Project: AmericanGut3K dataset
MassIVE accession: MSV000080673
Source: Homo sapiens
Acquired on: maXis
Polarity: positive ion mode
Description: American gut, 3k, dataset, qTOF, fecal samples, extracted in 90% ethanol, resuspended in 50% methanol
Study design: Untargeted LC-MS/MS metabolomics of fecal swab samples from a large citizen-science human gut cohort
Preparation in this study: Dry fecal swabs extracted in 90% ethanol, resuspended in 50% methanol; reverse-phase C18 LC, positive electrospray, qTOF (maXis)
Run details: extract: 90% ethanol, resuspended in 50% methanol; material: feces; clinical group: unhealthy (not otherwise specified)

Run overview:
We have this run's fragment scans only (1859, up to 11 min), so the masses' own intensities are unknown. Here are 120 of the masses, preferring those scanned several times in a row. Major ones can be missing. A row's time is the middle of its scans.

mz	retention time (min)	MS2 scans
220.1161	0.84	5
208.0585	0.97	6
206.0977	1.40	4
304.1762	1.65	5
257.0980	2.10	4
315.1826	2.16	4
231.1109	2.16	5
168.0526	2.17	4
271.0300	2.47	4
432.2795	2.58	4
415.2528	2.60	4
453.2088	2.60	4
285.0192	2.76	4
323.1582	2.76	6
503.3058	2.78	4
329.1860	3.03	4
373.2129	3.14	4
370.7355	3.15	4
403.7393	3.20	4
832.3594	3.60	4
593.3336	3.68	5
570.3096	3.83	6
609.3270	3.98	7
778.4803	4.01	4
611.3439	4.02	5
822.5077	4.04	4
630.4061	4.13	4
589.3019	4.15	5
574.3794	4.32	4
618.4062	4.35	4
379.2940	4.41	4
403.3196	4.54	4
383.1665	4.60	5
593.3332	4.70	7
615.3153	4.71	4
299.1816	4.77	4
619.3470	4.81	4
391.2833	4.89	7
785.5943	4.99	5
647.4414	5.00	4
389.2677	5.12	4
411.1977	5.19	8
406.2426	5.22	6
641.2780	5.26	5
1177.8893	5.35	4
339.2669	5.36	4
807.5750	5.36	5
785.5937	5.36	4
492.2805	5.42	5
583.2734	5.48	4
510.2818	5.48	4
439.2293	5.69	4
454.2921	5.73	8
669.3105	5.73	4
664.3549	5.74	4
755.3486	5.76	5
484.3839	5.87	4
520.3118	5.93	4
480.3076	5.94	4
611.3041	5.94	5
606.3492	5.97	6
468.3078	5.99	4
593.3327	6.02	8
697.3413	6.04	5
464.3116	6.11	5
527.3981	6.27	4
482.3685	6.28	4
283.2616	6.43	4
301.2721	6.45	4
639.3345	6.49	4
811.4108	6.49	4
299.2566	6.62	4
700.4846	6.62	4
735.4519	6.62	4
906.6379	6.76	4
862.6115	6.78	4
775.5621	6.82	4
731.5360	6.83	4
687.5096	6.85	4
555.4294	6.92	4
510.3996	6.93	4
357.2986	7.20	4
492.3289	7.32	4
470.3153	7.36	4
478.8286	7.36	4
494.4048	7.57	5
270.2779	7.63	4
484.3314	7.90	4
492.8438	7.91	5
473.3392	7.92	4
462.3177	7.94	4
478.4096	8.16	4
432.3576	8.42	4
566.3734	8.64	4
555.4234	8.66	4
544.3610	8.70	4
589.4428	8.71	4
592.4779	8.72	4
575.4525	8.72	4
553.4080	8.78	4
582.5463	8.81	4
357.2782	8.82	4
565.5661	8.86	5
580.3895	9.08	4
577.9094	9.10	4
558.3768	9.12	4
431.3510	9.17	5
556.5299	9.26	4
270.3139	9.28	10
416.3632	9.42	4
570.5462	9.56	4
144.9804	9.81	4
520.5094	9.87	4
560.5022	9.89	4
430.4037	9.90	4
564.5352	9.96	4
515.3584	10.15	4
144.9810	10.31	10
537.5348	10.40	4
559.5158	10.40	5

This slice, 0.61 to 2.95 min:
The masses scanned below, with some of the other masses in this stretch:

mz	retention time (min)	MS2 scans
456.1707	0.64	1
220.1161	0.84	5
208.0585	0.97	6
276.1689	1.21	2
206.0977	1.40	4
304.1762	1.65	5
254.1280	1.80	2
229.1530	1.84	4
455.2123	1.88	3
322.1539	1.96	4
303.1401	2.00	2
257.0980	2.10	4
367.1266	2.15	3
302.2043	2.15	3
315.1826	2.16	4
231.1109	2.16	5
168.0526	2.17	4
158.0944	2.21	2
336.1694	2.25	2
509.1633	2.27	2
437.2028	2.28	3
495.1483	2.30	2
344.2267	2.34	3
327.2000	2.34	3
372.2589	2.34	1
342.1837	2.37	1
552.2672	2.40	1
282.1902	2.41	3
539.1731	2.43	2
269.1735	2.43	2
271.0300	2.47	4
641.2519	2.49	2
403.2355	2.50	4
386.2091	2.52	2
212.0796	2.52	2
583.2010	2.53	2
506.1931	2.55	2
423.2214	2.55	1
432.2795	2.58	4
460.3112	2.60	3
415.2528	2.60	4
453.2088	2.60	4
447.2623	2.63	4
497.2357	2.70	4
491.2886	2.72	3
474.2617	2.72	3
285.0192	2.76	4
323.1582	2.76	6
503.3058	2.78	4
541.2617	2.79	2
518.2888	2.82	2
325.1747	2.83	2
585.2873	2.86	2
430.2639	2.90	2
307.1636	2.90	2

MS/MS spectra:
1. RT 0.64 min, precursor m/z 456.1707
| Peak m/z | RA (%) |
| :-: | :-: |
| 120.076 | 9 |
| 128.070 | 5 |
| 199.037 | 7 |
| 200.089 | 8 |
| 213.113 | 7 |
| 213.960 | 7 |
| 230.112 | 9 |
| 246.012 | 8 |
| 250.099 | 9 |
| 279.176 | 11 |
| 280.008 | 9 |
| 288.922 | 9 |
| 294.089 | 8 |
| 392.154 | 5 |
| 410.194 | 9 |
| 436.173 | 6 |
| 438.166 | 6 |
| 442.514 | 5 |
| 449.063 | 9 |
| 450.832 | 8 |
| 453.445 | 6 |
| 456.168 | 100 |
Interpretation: Best ion formula, uncertain: C25H27N3NaO2S+. This ion alone may not settle the call.

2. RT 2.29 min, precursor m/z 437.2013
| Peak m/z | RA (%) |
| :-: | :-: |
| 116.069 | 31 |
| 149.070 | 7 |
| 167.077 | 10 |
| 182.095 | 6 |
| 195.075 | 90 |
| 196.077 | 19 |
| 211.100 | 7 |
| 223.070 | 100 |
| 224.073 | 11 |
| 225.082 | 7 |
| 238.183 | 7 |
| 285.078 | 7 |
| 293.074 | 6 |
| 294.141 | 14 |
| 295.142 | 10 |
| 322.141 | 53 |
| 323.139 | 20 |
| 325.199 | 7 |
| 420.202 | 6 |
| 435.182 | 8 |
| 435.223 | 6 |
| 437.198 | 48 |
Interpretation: Best ion formula, uncertain: C20H29N4O7+.

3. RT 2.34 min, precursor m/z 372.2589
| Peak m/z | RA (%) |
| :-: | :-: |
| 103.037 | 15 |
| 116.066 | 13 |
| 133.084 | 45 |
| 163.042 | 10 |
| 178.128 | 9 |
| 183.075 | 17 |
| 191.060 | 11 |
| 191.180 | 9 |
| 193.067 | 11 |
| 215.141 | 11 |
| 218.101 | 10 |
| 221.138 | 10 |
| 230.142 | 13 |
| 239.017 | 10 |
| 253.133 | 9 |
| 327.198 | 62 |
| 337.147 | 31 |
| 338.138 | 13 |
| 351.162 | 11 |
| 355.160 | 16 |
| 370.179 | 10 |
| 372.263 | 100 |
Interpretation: Losses from the precursor: C2H7N to 327.198. By mass alone: 103.037 C4H7O3+. No confident formula. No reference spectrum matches.

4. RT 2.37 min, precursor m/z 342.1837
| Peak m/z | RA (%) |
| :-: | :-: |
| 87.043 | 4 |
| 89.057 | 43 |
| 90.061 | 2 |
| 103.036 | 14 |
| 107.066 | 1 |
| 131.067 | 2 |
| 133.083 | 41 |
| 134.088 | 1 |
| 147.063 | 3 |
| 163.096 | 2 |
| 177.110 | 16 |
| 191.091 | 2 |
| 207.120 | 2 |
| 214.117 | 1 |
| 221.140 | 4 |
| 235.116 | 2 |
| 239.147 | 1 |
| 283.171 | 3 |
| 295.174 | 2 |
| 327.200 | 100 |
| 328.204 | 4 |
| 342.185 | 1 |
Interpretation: Probably not a sample metabolite as such: magnesium adduct ion, MgC18H28N3S+.

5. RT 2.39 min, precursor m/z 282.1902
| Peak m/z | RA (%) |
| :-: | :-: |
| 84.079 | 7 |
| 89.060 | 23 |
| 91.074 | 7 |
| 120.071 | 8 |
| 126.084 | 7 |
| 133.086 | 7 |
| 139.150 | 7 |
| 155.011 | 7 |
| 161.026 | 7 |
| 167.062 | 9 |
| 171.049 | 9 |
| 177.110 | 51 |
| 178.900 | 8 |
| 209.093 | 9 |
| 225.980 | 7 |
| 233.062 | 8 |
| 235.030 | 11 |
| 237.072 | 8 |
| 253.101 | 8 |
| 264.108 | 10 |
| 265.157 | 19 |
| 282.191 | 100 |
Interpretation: Likely formula C12H24O6 ([M+NH4]+, ion C12H28NO6+).

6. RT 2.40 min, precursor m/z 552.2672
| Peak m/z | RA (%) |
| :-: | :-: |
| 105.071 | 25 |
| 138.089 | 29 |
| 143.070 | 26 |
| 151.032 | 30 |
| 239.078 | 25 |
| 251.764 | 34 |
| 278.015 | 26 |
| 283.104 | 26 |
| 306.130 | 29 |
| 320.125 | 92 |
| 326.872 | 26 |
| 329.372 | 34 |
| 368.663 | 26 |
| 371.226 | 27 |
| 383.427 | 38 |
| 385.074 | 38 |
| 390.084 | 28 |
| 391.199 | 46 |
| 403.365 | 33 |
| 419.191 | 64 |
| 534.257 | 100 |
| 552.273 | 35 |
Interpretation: Losses from the precursor: H2O to 534.257. Tentative formulas, best first: C30H38N3O7+ 0.11. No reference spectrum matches.

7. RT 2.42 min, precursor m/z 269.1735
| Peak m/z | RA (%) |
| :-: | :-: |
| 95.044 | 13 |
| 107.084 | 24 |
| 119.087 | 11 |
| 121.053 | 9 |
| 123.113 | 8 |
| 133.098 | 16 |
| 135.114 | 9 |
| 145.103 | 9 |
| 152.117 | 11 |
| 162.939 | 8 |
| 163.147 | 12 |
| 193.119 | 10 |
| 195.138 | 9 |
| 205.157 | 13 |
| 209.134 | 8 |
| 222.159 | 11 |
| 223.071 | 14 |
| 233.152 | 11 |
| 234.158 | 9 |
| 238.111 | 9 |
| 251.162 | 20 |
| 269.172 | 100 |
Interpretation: Losses from the precursor: H2O to 251.162, 2 H2O to 233.152, CH2O2 + H2O to 205.157. Composition C15H25O4+; not identified further.

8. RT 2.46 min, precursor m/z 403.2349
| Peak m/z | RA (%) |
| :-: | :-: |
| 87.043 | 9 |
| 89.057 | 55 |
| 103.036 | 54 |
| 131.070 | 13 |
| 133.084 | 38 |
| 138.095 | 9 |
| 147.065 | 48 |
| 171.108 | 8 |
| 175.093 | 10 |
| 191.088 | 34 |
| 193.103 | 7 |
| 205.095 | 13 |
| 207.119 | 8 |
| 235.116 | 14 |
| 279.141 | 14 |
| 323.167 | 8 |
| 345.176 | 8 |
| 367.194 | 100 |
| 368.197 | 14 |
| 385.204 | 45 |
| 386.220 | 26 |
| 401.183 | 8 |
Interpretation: Likely metal adduct ion.

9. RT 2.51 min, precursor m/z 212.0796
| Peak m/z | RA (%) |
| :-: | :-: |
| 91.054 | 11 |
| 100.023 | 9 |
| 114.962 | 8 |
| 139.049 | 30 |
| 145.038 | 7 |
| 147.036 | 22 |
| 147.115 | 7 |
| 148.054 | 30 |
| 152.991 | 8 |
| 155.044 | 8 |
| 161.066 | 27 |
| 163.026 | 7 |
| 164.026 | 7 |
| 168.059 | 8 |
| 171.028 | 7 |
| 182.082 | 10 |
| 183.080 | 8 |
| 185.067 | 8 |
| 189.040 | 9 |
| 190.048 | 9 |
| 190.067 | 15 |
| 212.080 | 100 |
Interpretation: Losses from the precursor: HCN to 185.067. By mass alone: 91.054 C7H7+. No confident formula. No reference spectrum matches.

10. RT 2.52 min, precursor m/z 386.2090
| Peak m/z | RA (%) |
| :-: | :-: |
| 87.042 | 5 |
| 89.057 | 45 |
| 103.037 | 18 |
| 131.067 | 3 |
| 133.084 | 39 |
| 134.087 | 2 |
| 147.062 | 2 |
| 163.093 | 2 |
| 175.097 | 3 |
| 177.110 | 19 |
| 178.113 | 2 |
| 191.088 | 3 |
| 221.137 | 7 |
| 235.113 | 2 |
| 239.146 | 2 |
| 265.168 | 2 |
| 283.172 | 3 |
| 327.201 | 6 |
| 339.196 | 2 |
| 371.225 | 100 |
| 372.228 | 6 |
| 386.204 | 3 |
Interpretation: Probably not a sample metabolite as such: magnesium adduct ion, MgC13H34N2O9+.

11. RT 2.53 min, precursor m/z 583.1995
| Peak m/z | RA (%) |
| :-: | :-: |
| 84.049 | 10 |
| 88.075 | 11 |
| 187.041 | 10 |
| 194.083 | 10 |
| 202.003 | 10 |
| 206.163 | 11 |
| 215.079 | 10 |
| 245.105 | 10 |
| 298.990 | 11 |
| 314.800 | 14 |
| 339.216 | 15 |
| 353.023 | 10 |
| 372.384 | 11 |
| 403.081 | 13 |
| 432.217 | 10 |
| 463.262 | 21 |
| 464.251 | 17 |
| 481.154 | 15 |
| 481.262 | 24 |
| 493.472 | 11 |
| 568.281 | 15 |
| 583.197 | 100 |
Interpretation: Best ion formula, uncertain: C26H32N4NaO10+. This ion alone may not settle the call.

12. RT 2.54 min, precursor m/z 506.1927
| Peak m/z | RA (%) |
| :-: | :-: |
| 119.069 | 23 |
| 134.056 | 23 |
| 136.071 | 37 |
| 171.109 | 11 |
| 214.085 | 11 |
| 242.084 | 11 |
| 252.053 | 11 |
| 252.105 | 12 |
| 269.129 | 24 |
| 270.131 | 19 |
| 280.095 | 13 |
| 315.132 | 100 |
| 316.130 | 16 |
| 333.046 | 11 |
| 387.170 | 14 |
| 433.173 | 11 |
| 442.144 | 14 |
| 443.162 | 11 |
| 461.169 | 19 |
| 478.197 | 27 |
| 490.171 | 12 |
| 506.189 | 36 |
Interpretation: Losses from the precursor: CO to 478.197, CH3NO to 461.169. Likely formula C27H27N3O7 ([M+H]+, ion C27H28N3O7+). Class: Carboxylic acids and derivatives. A better scan would help confirm this.
Structure candidates for C27H27N3O7 [M+H]+, most likely first: NC1Cc2ccc(O)c(c2)Oc2ccc(cc2)CC(C(=O)O)NC(=O)C(Cc2ccc(O)cc2)NC1=O (in silico) 10% | NC1Cc2ccc(cc2)Oc2cc(ccc2O)CC(C(=O)O)NC(=O)C(Cc2ccc(O)cc2)NC1=O (in silico) 3% | not listed 87%

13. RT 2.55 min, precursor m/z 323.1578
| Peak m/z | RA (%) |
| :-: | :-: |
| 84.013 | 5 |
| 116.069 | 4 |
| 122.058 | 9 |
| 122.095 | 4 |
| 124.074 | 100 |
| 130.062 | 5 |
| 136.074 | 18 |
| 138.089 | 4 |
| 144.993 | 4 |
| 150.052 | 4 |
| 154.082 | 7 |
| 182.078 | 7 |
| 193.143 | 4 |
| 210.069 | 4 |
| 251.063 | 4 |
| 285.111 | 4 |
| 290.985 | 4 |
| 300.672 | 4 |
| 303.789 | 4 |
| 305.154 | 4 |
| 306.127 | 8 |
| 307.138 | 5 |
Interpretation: Best ion formula, uncertain: C16H23N2O5+. A better scan would help confirm this.

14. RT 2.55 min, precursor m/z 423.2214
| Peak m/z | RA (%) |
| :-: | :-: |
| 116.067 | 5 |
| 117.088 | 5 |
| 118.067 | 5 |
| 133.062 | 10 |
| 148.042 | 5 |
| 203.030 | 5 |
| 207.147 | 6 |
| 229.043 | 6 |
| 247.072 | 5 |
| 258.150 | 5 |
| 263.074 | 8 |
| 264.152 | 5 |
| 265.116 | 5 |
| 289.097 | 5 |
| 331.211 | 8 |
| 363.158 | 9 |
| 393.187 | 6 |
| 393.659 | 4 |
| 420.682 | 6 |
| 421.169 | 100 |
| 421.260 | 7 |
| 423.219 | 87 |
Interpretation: Best ion formula, uncertain: C26H32ClN2O+. A better scan would help confirm this.

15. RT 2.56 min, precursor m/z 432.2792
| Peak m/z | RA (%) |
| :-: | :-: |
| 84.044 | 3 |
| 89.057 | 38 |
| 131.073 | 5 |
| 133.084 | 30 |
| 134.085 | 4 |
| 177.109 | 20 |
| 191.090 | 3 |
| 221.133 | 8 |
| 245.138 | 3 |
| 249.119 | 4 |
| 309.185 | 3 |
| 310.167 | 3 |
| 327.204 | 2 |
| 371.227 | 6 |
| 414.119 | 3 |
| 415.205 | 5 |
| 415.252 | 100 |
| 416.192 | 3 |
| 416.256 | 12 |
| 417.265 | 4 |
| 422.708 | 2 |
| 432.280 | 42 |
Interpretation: Losses from the precursor: NH3 to 415.252. [M+NH4]+ of C18H38O10, probably Nonaethylene glycol, OCCOCCOCCOCCOCCOCCOCCOCCOCCO. Class: Organooxygen compounds.
Structure candidates for C18H38O10 [M+NH4]+, most likely first: Nonaethylene glycol, OCCOCCOCCOCCOCCOCCOCCOCCOCCO 84% | not listed 16%

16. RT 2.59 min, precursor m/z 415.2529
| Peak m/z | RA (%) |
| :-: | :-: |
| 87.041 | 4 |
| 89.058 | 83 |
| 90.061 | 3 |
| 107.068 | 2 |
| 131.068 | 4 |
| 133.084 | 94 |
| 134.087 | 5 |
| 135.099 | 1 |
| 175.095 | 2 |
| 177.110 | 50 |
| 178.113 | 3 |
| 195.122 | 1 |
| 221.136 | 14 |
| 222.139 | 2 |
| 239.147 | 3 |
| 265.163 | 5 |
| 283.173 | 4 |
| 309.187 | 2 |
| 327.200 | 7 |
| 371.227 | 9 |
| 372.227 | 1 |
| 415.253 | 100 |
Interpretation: Appears at about the same time as scan 15, and together they fit one molecule, C18H38O10, as [M+NH4]+ there and [M+H]+ here. [M+H]+ of Nonaethylene glycol (C18H38O10); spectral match. OCCOCCOCCOCCOCCOCCOCCOCCOCCO. Compound class: Organic oxygen compounds / Organooxygen compounds.

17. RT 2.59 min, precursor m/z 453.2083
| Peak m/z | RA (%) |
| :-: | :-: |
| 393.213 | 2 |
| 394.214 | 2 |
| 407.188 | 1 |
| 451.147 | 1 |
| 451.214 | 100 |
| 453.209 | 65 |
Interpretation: Elutes with scan 15, and together they fit one molecule, C18H38O10, as [M+NH4]+ there and [M+K]+ here. The ion is then C18H38KO10+.

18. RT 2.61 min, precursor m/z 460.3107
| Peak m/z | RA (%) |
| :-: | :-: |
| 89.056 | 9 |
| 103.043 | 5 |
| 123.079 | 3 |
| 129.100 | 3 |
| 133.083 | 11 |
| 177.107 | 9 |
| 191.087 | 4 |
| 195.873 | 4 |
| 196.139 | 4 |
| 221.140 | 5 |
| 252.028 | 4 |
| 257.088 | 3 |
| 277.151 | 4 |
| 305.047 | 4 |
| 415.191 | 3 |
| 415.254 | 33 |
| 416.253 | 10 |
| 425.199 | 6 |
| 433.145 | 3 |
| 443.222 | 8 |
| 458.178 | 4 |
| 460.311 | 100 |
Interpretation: Best ion formula, uncertain: C20H46NO10+. A better scan would help confirm this.

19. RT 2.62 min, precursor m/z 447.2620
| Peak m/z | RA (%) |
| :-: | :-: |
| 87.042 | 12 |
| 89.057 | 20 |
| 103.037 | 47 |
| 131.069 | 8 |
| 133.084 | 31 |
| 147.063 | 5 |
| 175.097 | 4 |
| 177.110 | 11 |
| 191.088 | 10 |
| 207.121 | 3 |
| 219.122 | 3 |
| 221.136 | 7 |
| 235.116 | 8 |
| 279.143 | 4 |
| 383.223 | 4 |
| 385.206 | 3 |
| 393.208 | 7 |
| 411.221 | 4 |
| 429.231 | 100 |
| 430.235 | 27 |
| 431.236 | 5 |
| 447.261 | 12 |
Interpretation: By mass alone: 103.037 C4H7O3+, 89.057 C4H9O2+, 87.042 C4H7O2+. No confident formula. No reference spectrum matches.

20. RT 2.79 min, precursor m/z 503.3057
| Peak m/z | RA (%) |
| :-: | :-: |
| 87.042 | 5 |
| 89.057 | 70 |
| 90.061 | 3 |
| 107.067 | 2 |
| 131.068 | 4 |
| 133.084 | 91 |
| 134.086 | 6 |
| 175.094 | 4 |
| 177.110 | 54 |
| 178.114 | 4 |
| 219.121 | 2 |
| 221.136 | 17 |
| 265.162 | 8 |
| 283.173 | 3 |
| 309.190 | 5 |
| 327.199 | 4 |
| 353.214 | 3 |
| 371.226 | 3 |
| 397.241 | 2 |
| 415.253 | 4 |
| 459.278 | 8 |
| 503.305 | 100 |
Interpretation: C22H46O12, seen as [M+H]+. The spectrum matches undecaethylene glycol, OCCOCCOCCOCCOCCOCCOCCOCCOCCOCCOCCO (MSI level 2). Class: Organooxygen compounds.

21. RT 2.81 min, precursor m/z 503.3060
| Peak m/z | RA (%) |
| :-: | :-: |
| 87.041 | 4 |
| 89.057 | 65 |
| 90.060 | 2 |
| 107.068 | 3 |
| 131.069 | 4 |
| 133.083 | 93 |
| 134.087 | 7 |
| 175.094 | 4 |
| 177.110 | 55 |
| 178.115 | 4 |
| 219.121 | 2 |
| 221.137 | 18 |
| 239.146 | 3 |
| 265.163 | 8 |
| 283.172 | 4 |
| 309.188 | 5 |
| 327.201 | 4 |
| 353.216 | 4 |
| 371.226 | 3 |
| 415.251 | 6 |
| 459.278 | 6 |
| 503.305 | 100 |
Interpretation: C22H46O12, seen as [M+H]+. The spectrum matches undecaethylene glycol, C(COCCOCCOCCOCCOCCOCCOCCOCCOCCO)OCCO (MSI level 2). Compound class: Organooxygen compounds.

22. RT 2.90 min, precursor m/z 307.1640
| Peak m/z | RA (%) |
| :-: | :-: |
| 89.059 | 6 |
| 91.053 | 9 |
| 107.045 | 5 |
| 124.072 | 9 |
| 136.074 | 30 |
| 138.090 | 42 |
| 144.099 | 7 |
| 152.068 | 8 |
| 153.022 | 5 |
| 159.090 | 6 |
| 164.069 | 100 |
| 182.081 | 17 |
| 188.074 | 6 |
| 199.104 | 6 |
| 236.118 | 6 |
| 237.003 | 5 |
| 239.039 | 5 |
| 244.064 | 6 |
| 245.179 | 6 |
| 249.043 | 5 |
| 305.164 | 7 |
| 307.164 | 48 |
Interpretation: Composition C16H23N2O4+; not identified further.

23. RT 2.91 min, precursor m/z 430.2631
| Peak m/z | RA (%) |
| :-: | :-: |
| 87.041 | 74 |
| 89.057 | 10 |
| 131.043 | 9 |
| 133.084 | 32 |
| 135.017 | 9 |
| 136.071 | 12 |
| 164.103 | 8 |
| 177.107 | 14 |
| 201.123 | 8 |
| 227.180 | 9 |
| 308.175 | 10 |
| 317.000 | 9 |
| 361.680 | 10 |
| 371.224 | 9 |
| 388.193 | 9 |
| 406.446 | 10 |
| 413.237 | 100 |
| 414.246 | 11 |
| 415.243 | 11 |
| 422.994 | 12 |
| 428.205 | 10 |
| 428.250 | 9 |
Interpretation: Best ion formula, uncertain: C18H40NO10+. This ion alone may not settle the call.

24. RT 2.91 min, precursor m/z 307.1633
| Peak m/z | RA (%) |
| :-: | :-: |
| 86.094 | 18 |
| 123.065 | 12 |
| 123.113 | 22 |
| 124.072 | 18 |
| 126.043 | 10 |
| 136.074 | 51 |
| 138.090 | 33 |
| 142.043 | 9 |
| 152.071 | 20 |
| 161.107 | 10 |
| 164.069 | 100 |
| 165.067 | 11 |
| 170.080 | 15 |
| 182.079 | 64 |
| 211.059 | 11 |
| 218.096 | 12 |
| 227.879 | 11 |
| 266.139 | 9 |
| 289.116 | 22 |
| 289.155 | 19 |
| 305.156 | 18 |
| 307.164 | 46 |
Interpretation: Losses from the precursor: C6H10O4 to 161.107. Best ion formula, uncertain: C16H23N2O4+.

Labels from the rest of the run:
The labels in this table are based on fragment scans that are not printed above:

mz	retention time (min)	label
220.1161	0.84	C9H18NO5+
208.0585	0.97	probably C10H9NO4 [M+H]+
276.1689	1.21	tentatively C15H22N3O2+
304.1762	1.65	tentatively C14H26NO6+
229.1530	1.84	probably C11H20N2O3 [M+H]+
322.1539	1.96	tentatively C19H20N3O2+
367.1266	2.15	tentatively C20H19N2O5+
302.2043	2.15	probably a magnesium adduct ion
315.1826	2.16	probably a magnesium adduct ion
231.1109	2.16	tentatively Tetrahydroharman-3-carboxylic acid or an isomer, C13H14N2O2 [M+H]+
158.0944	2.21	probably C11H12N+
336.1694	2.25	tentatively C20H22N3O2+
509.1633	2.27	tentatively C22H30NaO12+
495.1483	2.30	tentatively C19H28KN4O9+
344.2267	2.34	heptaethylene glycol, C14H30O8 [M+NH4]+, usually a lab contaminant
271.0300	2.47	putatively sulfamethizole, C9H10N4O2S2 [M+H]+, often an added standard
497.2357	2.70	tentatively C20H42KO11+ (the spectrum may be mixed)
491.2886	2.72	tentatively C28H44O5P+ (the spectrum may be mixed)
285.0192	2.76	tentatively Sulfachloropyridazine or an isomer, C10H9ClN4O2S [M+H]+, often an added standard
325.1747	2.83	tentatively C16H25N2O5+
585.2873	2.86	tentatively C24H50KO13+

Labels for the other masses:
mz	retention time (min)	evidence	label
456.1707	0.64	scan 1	tentatively C25H27N3NaO2S+
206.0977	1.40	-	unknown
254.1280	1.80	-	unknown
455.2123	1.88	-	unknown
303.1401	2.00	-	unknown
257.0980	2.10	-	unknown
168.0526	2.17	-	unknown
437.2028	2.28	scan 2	tentatively C20H29N4O7+
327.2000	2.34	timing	probably [M+H]+ of the molecule that gives 344.2267 (heptaethylene glycol), usually a lab contaminant
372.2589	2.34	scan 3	unknown
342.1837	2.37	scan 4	probably a magnesium adduct ion, in a PEG-type series, so probably a contaminant
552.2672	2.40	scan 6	unknown
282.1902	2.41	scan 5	probably C12H24O6 [M+NH4]+
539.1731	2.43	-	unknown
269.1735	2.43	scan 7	probably C15H25O4+
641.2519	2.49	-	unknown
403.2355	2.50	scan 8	probably a metal adduct ion
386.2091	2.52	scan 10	probably a magnesium adduct ion, in a PEG-type series, so probably a contaminant
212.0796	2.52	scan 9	unknown
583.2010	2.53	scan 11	tentatively C26H32N4NaO10+
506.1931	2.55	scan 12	probably C27H27N3O7 [M+H]+
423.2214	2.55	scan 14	tentatively C26H32ClN2O+
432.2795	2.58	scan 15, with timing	probably [M+NH4]+ of the molecule that gives 415.2528 (putatively Nonaethylene glycol), usually a lab contaminant
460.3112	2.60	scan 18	tentatively C20H46NO10+
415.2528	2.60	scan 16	putatively Nonaethylene glycol, C18H38O10 [M+H]+, usually a lab contaminant
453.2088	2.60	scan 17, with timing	probably [M+K]+ of the molecule that gives 415.2528 (putatively Nonaethylene glycol), usually a lab contaminant
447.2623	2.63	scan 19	unknown
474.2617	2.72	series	likely an ethoxylated polymer, one of a series with steps of C2H4O
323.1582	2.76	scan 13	tentatively C16H23N2O5+
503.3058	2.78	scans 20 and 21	putatively undecaethylene glycol, C22H46O12 [M+H]+, usually a lab contaminant
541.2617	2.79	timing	probably [M+K]+ of the molecule that gives 503.3058 (putatively undecaethylene glycol), usually a lab contaminant
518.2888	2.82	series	likely an ethoxylated polymer, one of a series with steps of C2H4O
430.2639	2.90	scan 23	tentatively C18H40NO10+
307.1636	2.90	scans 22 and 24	C16H23N2O4+

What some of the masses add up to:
- At 2.34 min, 2 masses probably come from one molecule, heptaethylene glycol (C14H30O8), usually a lab contaminant: 344.2267 [M+NH4]+ and 327.2000 [M+H]+.
- At 2.60 min, 3 masses probably come from one molecule, putatively Nonaethylene glycol (C18H38O10), usually a lab contaminant: 415.2528 [M+H]+, 432.2795 [M+NH4]+ and 453.2088 [M+K]+.
- At 2.78 min, 2 masses probably come from one molecule, putatively undecaethylene glycol (C22H46O12), usually a lab contaminant: 503.3058 [M+H]+ and 541.2617 [M+K]+.